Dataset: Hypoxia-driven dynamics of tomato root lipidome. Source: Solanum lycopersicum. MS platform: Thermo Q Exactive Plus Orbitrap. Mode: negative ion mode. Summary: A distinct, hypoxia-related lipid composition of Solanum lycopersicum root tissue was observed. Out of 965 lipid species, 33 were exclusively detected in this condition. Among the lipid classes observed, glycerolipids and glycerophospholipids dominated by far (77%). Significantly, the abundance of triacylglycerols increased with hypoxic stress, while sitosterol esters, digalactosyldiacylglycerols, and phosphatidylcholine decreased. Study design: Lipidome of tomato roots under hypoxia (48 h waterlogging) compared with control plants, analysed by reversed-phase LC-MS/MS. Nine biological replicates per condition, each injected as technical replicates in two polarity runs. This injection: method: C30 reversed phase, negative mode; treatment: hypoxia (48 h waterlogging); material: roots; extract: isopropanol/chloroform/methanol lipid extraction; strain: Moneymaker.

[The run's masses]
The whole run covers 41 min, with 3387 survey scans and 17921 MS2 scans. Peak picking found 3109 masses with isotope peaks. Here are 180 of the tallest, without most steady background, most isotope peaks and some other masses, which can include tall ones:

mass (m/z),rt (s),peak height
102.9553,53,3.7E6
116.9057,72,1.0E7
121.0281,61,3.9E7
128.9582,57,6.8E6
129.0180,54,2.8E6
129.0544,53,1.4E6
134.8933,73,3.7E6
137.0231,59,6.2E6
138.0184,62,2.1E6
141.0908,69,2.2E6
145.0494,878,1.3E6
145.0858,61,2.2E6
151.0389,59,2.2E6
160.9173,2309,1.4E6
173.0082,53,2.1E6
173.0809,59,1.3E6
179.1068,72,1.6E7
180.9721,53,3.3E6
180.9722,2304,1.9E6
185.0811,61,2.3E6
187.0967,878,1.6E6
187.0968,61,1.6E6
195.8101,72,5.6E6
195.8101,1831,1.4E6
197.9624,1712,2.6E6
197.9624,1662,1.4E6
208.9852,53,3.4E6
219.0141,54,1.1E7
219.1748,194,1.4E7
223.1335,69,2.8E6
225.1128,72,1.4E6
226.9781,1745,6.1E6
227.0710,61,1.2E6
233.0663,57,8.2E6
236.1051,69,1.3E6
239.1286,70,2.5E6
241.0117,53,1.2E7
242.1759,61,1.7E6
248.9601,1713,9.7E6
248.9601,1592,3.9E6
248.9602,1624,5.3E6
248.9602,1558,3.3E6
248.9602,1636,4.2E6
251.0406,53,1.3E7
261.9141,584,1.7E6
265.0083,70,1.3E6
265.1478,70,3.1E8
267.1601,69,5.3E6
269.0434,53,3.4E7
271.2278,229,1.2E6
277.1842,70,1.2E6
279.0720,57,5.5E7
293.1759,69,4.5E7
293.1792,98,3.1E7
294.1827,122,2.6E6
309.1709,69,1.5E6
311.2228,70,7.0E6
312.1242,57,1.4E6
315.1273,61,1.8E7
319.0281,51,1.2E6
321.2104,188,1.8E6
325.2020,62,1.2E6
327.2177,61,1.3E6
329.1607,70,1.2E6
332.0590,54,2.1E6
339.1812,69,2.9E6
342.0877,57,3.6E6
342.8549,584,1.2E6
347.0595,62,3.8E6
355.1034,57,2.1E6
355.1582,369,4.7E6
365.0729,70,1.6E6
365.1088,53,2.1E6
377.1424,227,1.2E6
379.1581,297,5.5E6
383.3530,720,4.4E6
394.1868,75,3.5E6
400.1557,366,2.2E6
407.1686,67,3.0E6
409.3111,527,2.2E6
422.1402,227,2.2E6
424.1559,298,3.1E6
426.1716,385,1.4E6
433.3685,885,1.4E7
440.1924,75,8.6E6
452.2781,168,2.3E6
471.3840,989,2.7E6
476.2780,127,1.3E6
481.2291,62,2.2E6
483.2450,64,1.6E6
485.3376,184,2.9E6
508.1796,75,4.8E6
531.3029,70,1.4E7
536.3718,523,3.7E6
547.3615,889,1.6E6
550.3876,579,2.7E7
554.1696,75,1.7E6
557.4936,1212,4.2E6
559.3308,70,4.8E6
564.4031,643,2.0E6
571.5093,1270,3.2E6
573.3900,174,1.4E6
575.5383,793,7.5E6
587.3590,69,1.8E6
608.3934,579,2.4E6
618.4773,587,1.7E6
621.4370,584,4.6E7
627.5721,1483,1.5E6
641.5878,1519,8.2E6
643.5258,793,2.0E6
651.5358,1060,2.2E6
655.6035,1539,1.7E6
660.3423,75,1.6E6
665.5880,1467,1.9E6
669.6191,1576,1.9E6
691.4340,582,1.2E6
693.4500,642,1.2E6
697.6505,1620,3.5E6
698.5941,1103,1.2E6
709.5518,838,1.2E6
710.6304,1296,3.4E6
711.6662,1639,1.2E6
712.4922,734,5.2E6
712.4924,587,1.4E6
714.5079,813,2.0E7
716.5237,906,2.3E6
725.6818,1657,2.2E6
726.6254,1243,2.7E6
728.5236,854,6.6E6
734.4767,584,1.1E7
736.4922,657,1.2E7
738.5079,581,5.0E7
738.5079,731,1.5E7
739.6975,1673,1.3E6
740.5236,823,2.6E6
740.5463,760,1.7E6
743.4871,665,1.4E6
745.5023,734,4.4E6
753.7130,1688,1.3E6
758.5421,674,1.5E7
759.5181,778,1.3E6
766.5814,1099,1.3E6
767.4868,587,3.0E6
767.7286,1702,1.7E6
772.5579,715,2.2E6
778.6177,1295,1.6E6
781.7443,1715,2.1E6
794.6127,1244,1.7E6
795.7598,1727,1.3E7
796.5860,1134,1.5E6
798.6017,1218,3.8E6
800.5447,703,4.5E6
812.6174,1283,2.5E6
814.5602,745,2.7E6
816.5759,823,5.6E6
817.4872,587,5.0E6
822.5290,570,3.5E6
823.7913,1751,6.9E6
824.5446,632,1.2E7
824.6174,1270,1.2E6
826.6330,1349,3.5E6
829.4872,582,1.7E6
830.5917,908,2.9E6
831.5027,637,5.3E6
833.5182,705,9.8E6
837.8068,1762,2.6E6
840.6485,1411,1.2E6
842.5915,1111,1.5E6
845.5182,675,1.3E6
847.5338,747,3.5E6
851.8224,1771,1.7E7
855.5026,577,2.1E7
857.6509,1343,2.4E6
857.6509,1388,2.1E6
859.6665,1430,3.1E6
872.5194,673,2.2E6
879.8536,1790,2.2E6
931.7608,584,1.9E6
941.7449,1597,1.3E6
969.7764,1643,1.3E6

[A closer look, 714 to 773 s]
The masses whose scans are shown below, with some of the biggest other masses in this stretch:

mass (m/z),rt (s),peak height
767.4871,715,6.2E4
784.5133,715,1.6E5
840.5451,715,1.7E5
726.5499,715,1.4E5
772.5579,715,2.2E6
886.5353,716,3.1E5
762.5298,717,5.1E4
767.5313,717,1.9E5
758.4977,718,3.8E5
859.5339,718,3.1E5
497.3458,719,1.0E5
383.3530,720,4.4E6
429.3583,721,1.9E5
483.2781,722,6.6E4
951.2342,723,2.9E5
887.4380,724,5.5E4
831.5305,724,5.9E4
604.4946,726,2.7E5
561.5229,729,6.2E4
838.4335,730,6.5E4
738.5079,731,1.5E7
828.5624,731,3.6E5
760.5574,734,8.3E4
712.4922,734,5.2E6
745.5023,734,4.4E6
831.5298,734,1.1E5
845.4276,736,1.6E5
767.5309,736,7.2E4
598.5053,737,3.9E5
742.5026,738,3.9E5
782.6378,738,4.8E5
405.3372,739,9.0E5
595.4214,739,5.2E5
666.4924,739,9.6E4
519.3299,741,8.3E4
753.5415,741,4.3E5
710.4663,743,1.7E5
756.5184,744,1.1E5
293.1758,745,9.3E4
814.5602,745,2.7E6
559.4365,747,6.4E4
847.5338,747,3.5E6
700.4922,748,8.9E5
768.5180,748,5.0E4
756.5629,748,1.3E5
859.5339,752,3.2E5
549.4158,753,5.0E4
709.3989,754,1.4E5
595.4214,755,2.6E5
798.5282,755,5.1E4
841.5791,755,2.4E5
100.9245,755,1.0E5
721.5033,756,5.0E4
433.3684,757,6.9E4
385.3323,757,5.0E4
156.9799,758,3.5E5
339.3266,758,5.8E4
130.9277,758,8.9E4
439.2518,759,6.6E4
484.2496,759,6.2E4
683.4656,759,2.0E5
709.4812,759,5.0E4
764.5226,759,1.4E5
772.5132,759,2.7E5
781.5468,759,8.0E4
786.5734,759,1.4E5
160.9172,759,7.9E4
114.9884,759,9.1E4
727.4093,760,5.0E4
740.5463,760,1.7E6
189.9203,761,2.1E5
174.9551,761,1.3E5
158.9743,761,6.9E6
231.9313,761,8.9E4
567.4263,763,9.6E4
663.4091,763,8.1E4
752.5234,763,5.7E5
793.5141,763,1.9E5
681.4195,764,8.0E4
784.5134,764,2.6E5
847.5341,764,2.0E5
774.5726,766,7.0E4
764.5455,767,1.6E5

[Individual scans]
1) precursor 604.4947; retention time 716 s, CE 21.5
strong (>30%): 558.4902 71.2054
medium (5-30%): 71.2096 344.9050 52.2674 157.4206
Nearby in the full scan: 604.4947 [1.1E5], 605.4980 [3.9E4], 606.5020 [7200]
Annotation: Tentative composition C37H66NO5-. A better scan would help confirm this.
Assigned peaks: 558.4902 = C36H64NO3- loss of CH2O2

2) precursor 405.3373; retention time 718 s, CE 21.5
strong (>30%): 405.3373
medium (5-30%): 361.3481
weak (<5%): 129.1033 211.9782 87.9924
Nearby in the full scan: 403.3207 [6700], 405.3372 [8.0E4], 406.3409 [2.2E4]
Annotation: Composition C26H45O3-; not identified further.
Assigned peaks: 405.3373 = C26H45O3- (precursor) | 361.3481 = C25H45O- loss of CO2

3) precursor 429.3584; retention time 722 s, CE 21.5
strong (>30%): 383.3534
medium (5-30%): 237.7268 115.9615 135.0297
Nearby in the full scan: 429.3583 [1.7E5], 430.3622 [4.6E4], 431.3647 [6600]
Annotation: Composition C25H49O5-; not identified further.
Assigned peaks: 383.3534 = C24H47O3- loss of CH2O2 | 135.0297 = C4H7O5-

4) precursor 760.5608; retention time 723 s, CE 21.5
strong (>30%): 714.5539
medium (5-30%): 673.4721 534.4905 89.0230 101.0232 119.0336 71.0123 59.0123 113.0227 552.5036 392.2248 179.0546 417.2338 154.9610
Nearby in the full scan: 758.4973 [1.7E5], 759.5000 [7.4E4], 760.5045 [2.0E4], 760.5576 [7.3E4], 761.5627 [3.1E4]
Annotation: Composition C41H78NO11-; not identified further. Class: Sphingolipids.
Assigned peaks: 714.5539 = C40H76NO9- loss of CH2O2 | 417.2338 = C17H37O11-

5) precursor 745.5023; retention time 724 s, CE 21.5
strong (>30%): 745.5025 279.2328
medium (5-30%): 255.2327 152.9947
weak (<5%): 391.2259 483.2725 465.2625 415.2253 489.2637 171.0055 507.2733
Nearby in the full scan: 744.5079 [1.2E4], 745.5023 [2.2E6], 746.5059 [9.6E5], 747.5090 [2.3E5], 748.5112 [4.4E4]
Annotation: The fragments point to phosphatidylglycerol (or its isomer BMP): PG 16:0_18:2, C40H75O10P, [M-H]-.
Assigned peaks: 745.5025 = C40H74O10P- (precursor) | 483.2725 = C22H44O9P- | 391.2259 = C19H36O6P- | 279.2328 = C18H31O2- | 255.2327 = C16H31O2- | 152.9947 = C3H6O5P-

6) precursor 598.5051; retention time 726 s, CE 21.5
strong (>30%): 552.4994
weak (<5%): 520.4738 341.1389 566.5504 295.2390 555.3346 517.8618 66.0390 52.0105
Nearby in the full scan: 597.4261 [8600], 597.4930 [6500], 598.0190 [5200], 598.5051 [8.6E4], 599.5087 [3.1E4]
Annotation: Composition C35H68NO6-; not identified further.
Assigned peaks: 552.4994 = C34H66NO4- loss of CH2O2 | 520.4738 = C33H62NO3- loss of C2H6O3

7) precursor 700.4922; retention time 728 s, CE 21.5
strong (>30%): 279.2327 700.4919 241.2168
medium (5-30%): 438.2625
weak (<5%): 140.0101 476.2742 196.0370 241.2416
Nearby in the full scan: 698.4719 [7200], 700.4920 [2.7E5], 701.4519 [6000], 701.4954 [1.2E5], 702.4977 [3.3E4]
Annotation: The fragments point to phosphatidylethanolamine: PE 15:0_18:2, C38H72NO8P, [M-H]-.
Assigned peaks: 700.4919 = C38H71NO8P- (precursor) | 438.2625 = C20H41NO7P- | 279.2327 = C18H31O2- | 241.2168 = C15H29O2-

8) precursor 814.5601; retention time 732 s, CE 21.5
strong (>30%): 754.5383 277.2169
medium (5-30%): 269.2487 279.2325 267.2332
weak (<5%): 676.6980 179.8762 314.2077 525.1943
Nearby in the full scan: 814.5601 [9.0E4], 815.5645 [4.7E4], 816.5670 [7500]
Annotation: PC 35:3, C43H80NO8P, [M+HCOO]-; phosphatidylcholine by its class-specific fragments.
Assigned peaks: 754.5383 = C42H77NO8P- loss of C2H4O2 | 279.2325 = C18H31O2- | 277.2169 = C18H29O2- | 269.2487 = C17H33O2- | 267.2332 = C17H31O2-

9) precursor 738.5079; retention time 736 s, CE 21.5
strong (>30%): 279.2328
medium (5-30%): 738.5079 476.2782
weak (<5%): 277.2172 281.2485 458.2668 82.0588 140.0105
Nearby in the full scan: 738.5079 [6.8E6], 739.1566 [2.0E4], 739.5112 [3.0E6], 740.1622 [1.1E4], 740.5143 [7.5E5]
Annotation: [M-H]- of PE 18:2_18:2, C41H74NO8P (rule-based lipid annotation).
Assigned peaks: 738.5079 = C41H73NO8P- (precursor) | 476.2782 = C23H43NO7P- | 279.2328 = C18H31O2-

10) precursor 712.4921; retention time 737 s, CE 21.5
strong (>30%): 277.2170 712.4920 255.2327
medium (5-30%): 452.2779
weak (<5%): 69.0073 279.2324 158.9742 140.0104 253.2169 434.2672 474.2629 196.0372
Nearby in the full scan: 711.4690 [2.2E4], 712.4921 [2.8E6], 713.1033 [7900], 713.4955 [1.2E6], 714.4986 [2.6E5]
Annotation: Lipid: PE 16:0_18:3 (C39H72NO8P, [M-H]-). Chain lengths come from the fragments; sn-positions and double-bond positions are open.
Assigned peaks: 712.4920 = C39H71NO8P- (precursor) | 452.2779 = C21H43NO7P- | 277.2170 = C18H29O2- | 255.2327 = C16H31O2-

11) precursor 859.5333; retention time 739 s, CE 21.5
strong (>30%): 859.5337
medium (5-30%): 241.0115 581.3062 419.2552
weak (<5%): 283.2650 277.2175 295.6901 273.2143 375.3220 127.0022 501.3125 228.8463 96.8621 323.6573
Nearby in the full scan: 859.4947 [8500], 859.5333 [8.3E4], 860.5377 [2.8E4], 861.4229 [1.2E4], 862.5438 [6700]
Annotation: Level 3: PI 18:0_18:3 | C45H81O13P | [M-H]-.
Assigned peaks: 859.5337 = C45H80O13P- (precursor) | 419.2552 = C21H40O6P- | 277.2175 = C18H29O2- | 241.0115 = C6H10O8P-

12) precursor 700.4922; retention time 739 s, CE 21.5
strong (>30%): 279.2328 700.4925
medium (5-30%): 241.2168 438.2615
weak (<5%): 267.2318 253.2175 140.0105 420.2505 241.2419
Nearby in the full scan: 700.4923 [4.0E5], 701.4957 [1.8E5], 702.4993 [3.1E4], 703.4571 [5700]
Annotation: Lipid: PE 15:0_18:2 (C38H72NO8P, [M-H]-).
Assigned peaks: 700.4925 = C38H71NO8P- (precursor) | 438.2615 = C20H41NO7P- | 279.2328 = C18H31O2- | 241.2168 = C15H29O2-

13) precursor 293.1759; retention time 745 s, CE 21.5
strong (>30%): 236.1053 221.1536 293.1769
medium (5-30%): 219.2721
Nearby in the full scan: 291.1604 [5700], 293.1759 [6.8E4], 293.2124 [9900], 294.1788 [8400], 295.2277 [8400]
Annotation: Composition C17H25O4-; not identified further.
Assigned peaks: 293.1769 = C17H25O4- (precursor) | 236.1053 = C13H16O4-• | 221.1536 = C14H21O2- loss of C3H4O2

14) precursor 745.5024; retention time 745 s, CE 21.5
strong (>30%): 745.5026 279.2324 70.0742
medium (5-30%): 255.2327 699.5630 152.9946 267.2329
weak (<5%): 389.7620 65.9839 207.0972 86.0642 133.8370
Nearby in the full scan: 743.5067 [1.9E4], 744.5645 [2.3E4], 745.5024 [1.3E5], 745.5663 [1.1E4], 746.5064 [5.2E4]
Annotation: Level 3: PG 16:0_18:2 | C40H75O10P | [M-H]-.
Assigned peaks: 745.5026 = C40H74O10P- (precursor) | 279.2324 = C18H31O2- | 267.2329 = C17H31O2- | 255.2327 = C16H31O2-

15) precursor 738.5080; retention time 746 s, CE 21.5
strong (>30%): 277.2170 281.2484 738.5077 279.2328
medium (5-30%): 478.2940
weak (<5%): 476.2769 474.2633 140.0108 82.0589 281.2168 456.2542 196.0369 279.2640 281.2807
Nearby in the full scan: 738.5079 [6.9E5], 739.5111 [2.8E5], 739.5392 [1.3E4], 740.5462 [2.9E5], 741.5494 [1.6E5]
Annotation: PE 36:4, C41H74NO8P, [M-H]-; phosphatidylethanolamine by its class-specific fragments.
Assigned peaks: 738.5077 = C41H73NO8P- (precursor) | 478.2940 = C23H45NO7P- | 476.2769 = C23H43NO7P- | 281.2484 = C18H33O2- | 279.2328 = C18H31O2- | 277.2170 = C18H29O2-

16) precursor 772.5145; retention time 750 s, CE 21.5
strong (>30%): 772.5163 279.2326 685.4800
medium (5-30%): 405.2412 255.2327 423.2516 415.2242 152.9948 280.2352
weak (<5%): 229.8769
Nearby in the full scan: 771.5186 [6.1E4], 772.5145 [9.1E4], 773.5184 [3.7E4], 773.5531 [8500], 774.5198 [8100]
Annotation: Composition C41H75NO10P-; not identified further. Class: Glycerophospholipids.
Assigned peaks: 772.5163 = C41H75NO10P- (precursor) | 685.4800 = C38H70O8P- loss of C3H5NO2 | 423.2516 = C20H40O7P- | 415.2242 = C21H36O6P- | 405.2412 = C20H38O6P- | 279.2326 = C18H31O2- | 255.2327 = C16H31O2- | 152.9948 = C3H6O5P-

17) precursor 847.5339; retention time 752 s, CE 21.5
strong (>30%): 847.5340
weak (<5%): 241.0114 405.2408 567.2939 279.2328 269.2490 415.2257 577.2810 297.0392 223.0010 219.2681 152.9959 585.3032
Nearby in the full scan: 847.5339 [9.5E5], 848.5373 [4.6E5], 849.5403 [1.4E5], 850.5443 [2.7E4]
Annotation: phosphatidylinositol; PI 17:0_18:2; C44H81O13P; [M-H]-.
Assigned peaks: 847.5340 = C44H80O13P- (precursor) | 585.3032 = C26H50O12P- | 567.2939 = C26H48O11P- | 415.2257 = C21H36O6P- | 405.2408 = C20H38O6P- | 297.0392 = C16H9O6- | 279.2328 = C18H31O2- | 269.2490 = C17H33O2- | 241.0114 = C6H10O8P- | 223.0010 = C6H8O7P- | 152.9959 = C3H6O5P-

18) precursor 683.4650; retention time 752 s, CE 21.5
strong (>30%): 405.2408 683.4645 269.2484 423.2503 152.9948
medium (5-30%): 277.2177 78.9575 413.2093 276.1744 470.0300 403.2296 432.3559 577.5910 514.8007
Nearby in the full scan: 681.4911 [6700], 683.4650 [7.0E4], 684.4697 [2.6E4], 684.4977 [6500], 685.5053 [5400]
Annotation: Level 3: PA 17:0_18:3 | C38H69O8P | [M-H]-. Double-bond positions are not determined.
Assigned peaks: 683.4645 = C38H68O8P- (precursor) | 423.2503 = C20H40O7P- | 413.2093 = C21H34O6P- | 405.2408 = C20H38O6P- | 277.2177 = C18H29O2- | 269.2484 = C17H33O2- | 152.9948 = C3H6O5P-

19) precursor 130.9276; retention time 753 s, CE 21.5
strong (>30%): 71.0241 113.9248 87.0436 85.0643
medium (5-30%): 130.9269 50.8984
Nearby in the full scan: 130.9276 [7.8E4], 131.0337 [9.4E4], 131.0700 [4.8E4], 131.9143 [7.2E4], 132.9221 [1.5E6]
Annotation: Reads as inorganic or metal-containing ion. A better scan would help confirm this. The spectrum may be mixed.

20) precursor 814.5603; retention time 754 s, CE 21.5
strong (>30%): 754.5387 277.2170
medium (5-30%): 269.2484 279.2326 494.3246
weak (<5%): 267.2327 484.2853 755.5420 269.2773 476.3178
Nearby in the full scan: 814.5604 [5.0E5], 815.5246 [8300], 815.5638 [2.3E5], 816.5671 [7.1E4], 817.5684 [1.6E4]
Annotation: Fragments are those of a phosphatidylcholine. Mass fits PC 17:0_18:3, C43H80NO8P, as [M+HCOO]-.
Assigned peaks: 754.5387 = C42H77NO8P- loss of C2H4O2 | 494.3246 = C24H49NO7P- | 279.2326 = C18H31O2- | 277.2170 = C18H29O2- | 269.2484 = C17H33O2-

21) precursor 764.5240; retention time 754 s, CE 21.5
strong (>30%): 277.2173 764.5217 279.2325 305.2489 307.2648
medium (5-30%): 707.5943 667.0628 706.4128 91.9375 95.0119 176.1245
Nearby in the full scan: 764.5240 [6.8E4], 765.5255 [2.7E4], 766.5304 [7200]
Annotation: Composition C43H75NO8P-; not identified further. Class: Glycerophospholipids.
Assigned peaks: 764.5217 = C43H75NO8P- (precursor) | 307.2648 = C20H35O2- | 305.2489 = C20H33O2- | 279.2325 = C18H31O2- | 277.2173 = C18H29O2-

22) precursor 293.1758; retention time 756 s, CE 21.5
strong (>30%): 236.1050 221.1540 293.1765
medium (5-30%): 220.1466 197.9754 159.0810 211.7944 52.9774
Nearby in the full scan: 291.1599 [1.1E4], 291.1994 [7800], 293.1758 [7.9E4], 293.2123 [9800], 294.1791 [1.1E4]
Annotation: Composition C17H25O4-; not identified further.
Assigned peaks: 293.1765 = C17H25O4- (precursor) | 236.1050 = C13H16O4-• | 221.1540 = C14H21O2- loss of C3H4O2 | 220.1466 = C14H20O2-• | 159.0810 = C11H11O-

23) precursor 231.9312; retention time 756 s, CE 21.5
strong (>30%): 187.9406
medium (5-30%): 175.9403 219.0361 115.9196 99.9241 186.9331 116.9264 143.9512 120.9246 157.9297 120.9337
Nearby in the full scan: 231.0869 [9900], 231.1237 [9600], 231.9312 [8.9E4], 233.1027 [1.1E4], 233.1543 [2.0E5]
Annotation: Reads as inorganic or metal-containing ion.

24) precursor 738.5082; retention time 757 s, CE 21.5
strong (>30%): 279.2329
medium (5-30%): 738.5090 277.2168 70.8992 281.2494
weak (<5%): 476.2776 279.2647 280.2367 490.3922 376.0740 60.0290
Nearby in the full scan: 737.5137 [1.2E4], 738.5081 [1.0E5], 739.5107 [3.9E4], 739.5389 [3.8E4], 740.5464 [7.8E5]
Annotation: C41H73NO8P-; most likely C41H74NO8P as [M-H]-. No structure assigned. Class: Glycerophospholipids.
Assigned peaks: 738.5090 = C41H73NO8P- (precursor) | 476.2776 = C23H43NO7P- | 279.2329 = C18H31O2- | 277.2168 = C18H29O2-

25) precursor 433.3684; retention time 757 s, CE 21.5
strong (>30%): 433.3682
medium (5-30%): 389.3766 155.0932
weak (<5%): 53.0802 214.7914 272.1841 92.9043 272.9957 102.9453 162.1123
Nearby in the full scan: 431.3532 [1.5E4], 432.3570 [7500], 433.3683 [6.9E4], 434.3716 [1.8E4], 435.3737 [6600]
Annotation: Tentative composition C28H49O3-. A better scan would help confirm this.

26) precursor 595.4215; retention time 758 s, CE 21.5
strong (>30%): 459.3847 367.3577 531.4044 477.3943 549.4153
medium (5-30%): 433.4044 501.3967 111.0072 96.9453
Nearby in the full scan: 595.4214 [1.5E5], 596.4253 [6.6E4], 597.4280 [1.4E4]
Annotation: Composition C34H59O8-; not identified further.
Assigned peaks: 549.4153 = C33H57O6- loss of CH2O2 | 531.4044 = C33H55O5- loss of CH2O2 + H2O | 477.3943 = C30H53O4- | 459.3847 = C30H51O3- | 433.4044 = C29H53O2- | 367.3577 = C24H47O2-

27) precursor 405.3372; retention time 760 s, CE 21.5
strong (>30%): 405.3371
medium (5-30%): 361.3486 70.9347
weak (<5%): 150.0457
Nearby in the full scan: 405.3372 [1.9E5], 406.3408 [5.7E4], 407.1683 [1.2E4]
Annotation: Composition C26H45O3-; not identified further.

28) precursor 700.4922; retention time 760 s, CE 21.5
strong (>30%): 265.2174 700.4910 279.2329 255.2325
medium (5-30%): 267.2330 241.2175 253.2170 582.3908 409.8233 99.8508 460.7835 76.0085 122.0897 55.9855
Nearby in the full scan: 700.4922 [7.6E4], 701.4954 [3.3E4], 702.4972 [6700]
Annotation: C38H71NO8P-; most likely C38H72NO8P as [M-H]-. No structure assigned. Class: Glycerophospholipids.
Assigned peaks: 700.4910 = C38H71NO8P- (precursor) | 582.3908 = C32H57NO6P- | 279.2329 = C18H31O2- | 267.2330 = C17H31O2- | 265.2174 = C17H29O2- | 255.2325 = C16H31O2- | 253.2170 = C16H29O2- | 241.2175 = C15H29O2-

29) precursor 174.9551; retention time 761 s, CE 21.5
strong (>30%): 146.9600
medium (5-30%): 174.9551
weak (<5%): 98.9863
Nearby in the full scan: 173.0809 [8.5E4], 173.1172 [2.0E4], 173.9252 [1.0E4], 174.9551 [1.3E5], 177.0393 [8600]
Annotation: Reads as inorganic or metal-containing ion. A better scan would help confirm this.

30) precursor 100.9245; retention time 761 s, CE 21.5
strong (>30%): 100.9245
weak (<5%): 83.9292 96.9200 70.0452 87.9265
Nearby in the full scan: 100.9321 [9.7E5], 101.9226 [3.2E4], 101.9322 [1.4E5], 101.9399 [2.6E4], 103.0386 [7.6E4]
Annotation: Reads as inorganic or metal-containing ion. The spectrum may be mixed.

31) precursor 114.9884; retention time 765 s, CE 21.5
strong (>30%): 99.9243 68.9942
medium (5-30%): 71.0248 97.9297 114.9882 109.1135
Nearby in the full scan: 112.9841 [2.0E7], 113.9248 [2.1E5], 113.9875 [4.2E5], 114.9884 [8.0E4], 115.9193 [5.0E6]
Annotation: Reads as inorganic or metal-containing ion. A better scan would help confirm this. The spectrum may be mixed.

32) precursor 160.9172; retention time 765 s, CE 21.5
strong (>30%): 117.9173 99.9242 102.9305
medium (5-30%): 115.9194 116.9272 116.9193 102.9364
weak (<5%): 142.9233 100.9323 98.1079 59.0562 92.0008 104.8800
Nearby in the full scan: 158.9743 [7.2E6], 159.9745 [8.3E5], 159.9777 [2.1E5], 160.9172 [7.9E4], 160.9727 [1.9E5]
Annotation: Reads as inorganic or metal-containing ion. The spectrum may be mixed.

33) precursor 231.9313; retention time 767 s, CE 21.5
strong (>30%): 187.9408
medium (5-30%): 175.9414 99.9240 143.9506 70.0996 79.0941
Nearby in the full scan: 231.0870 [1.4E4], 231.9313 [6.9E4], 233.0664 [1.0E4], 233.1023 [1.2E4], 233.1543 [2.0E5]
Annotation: Reads as inorganic or metal-containing ion.

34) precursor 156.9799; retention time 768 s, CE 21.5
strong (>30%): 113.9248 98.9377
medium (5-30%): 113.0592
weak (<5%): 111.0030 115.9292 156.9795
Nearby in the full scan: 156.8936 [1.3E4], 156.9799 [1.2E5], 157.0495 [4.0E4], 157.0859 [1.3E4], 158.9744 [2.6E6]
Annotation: Reads as inorganic or metal-containing ion.

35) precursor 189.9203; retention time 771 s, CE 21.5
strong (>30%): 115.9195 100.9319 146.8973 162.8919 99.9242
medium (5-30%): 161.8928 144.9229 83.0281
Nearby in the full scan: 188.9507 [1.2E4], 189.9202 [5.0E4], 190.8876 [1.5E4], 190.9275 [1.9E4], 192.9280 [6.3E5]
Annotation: Reads as inorganic or metal-containing ion.

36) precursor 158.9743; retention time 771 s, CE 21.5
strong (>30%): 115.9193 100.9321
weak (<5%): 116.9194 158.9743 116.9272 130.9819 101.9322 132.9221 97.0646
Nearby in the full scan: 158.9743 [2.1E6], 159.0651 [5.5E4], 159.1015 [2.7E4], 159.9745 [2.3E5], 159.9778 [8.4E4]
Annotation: Reads as inorganic or metal-containing ion.

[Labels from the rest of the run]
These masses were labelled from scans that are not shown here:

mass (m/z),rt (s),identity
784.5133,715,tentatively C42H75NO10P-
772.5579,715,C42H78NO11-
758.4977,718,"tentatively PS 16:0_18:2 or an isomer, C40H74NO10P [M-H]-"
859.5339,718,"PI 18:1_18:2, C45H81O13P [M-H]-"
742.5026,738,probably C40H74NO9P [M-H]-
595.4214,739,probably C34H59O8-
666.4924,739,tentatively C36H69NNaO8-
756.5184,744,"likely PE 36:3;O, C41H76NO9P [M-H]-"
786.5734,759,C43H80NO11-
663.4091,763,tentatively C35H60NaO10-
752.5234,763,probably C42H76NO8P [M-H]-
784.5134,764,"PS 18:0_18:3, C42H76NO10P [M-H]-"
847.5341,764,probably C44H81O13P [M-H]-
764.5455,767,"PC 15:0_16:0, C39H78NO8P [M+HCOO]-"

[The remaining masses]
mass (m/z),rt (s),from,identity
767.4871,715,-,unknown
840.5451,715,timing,probably [M+HCOO+HCOONa]- of the molecule that gives 772.5579 (C41H77NO9)
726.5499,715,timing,probably [M-H]- of the molecule that gives 772.5579 (C41H77NO9)
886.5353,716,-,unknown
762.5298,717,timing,probably [M+Cl]- of the molecule that gives 772.5579 (C41H77NO9)
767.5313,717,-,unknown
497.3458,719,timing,probably [M+HCOO+HCOONa]- of the molecule that gives 429.3583 (C24H48O3)
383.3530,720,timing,probably [M-H]- of the molecule that gives 429.3583 (C24H48O3)
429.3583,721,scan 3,"C25H49O5-, which with 383.3530 and 497.3458 fits [M+HCOO]- of C24H48O3"
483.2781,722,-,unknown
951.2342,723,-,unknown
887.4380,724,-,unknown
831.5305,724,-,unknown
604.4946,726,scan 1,tentatively C37H66NO5-
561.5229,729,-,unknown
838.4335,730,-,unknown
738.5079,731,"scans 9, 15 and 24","PE 18:2_18:2, C41H74NO8P [M-H]-"
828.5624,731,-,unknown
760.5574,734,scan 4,C41H78NO11-
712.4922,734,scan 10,"PE 16:0_18:3, C39H72NO8P [M-H]-"
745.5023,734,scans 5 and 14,"PG 16:0_18:2 or its isomer BMP, C40H75O10P [M-H]-"
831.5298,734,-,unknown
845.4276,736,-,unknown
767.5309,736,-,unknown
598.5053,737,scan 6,C35H68NO6-
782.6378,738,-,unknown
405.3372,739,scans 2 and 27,C26H45O3-
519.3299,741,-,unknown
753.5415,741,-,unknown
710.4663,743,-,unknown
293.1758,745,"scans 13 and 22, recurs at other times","C17H25O4- (perhaps background, or a peak's tail)"
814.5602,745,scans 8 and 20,"PC 35:3, C43H80NO8P [M+HCOO]-"
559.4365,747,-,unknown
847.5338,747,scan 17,"PI 17:0_18:2, C44H81O13P [M-H]-"
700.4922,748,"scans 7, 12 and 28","PE 15:0_18:2, C38H72NO8P [M-H]-"
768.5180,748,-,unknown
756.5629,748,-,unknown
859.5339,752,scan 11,"PI 18:0_18:3, C45H81O13P [M-H]-"
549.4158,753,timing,probably an in-source fragment of the molecule that gives 595.4214 (C34H59O8-)
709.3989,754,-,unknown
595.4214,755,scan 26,C34H59O8-
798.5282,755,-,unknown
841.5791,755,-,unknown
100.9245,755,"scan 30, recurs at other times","probably an inorganic or metal-containing ion (perhaps background, or a peak's tail)"
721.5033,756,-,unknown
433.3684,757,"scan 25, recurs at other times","tentatively C28H49O3- (perhaps background, or a peak's tail)"
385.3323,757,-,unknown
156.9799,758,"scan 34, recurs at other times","probably an inorganic or metal-containing ion (perhaps background, or a peak's tail)"
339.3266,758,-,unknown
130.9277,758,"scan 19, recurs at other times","probably an inorganic or metal-containing ion (perhaps background, or a peak's tail)"
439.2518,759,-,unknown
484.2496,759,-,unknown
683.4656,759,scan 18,"PA 17:0_18:3, C38H69O8P [M-H]-"
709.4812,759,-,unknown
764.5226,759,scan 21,C43H75NO8P-
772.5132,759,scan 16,C41H75NO10P-
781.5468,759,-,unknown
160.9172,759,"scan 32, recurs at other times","probably an inorganic or metal-containing ion (perhaps background, or a peak's tail)"
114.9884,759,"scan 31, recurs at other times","probably an inorganic or metal-containing ion (perhaps background, or a peak's tail)"
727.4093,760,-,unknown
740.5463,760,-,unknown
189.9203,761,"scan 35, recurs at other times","probably an inorganic or metal-containing ion (perhaps background, or a peak's tail)"
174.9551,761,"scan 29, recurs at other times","probably an inorganic or metal-containing ion (perhaps background, or a peak's tail)"
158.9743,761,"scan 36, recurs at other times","probably an inorganic or metal-containing ion (perhaps background, or a peak's tail)"
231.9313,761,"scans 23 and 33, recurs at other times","probably an inorganic or metal-containing ion (perhaps background, or a peak's tail)"
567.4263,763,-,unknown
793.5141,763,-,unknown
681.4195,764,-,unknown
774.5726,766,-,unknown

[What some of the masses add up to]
- At 715 s, 4 masses probably come from one molecule, C41H77NO9: 772.5579 [M+HCOO]-, 726.5499 [M-H]-, 762.5298 [M+Cl]- and 840.5451 [M+HCOO+HCOONa]-.
- At 721 s, 3 masses probably come from one molecule, C24H48O3: 429.3583 [M+HCOO]-, 383.3530 [M-H]- and 497.3458 [M+HCOO+HCOONa]-.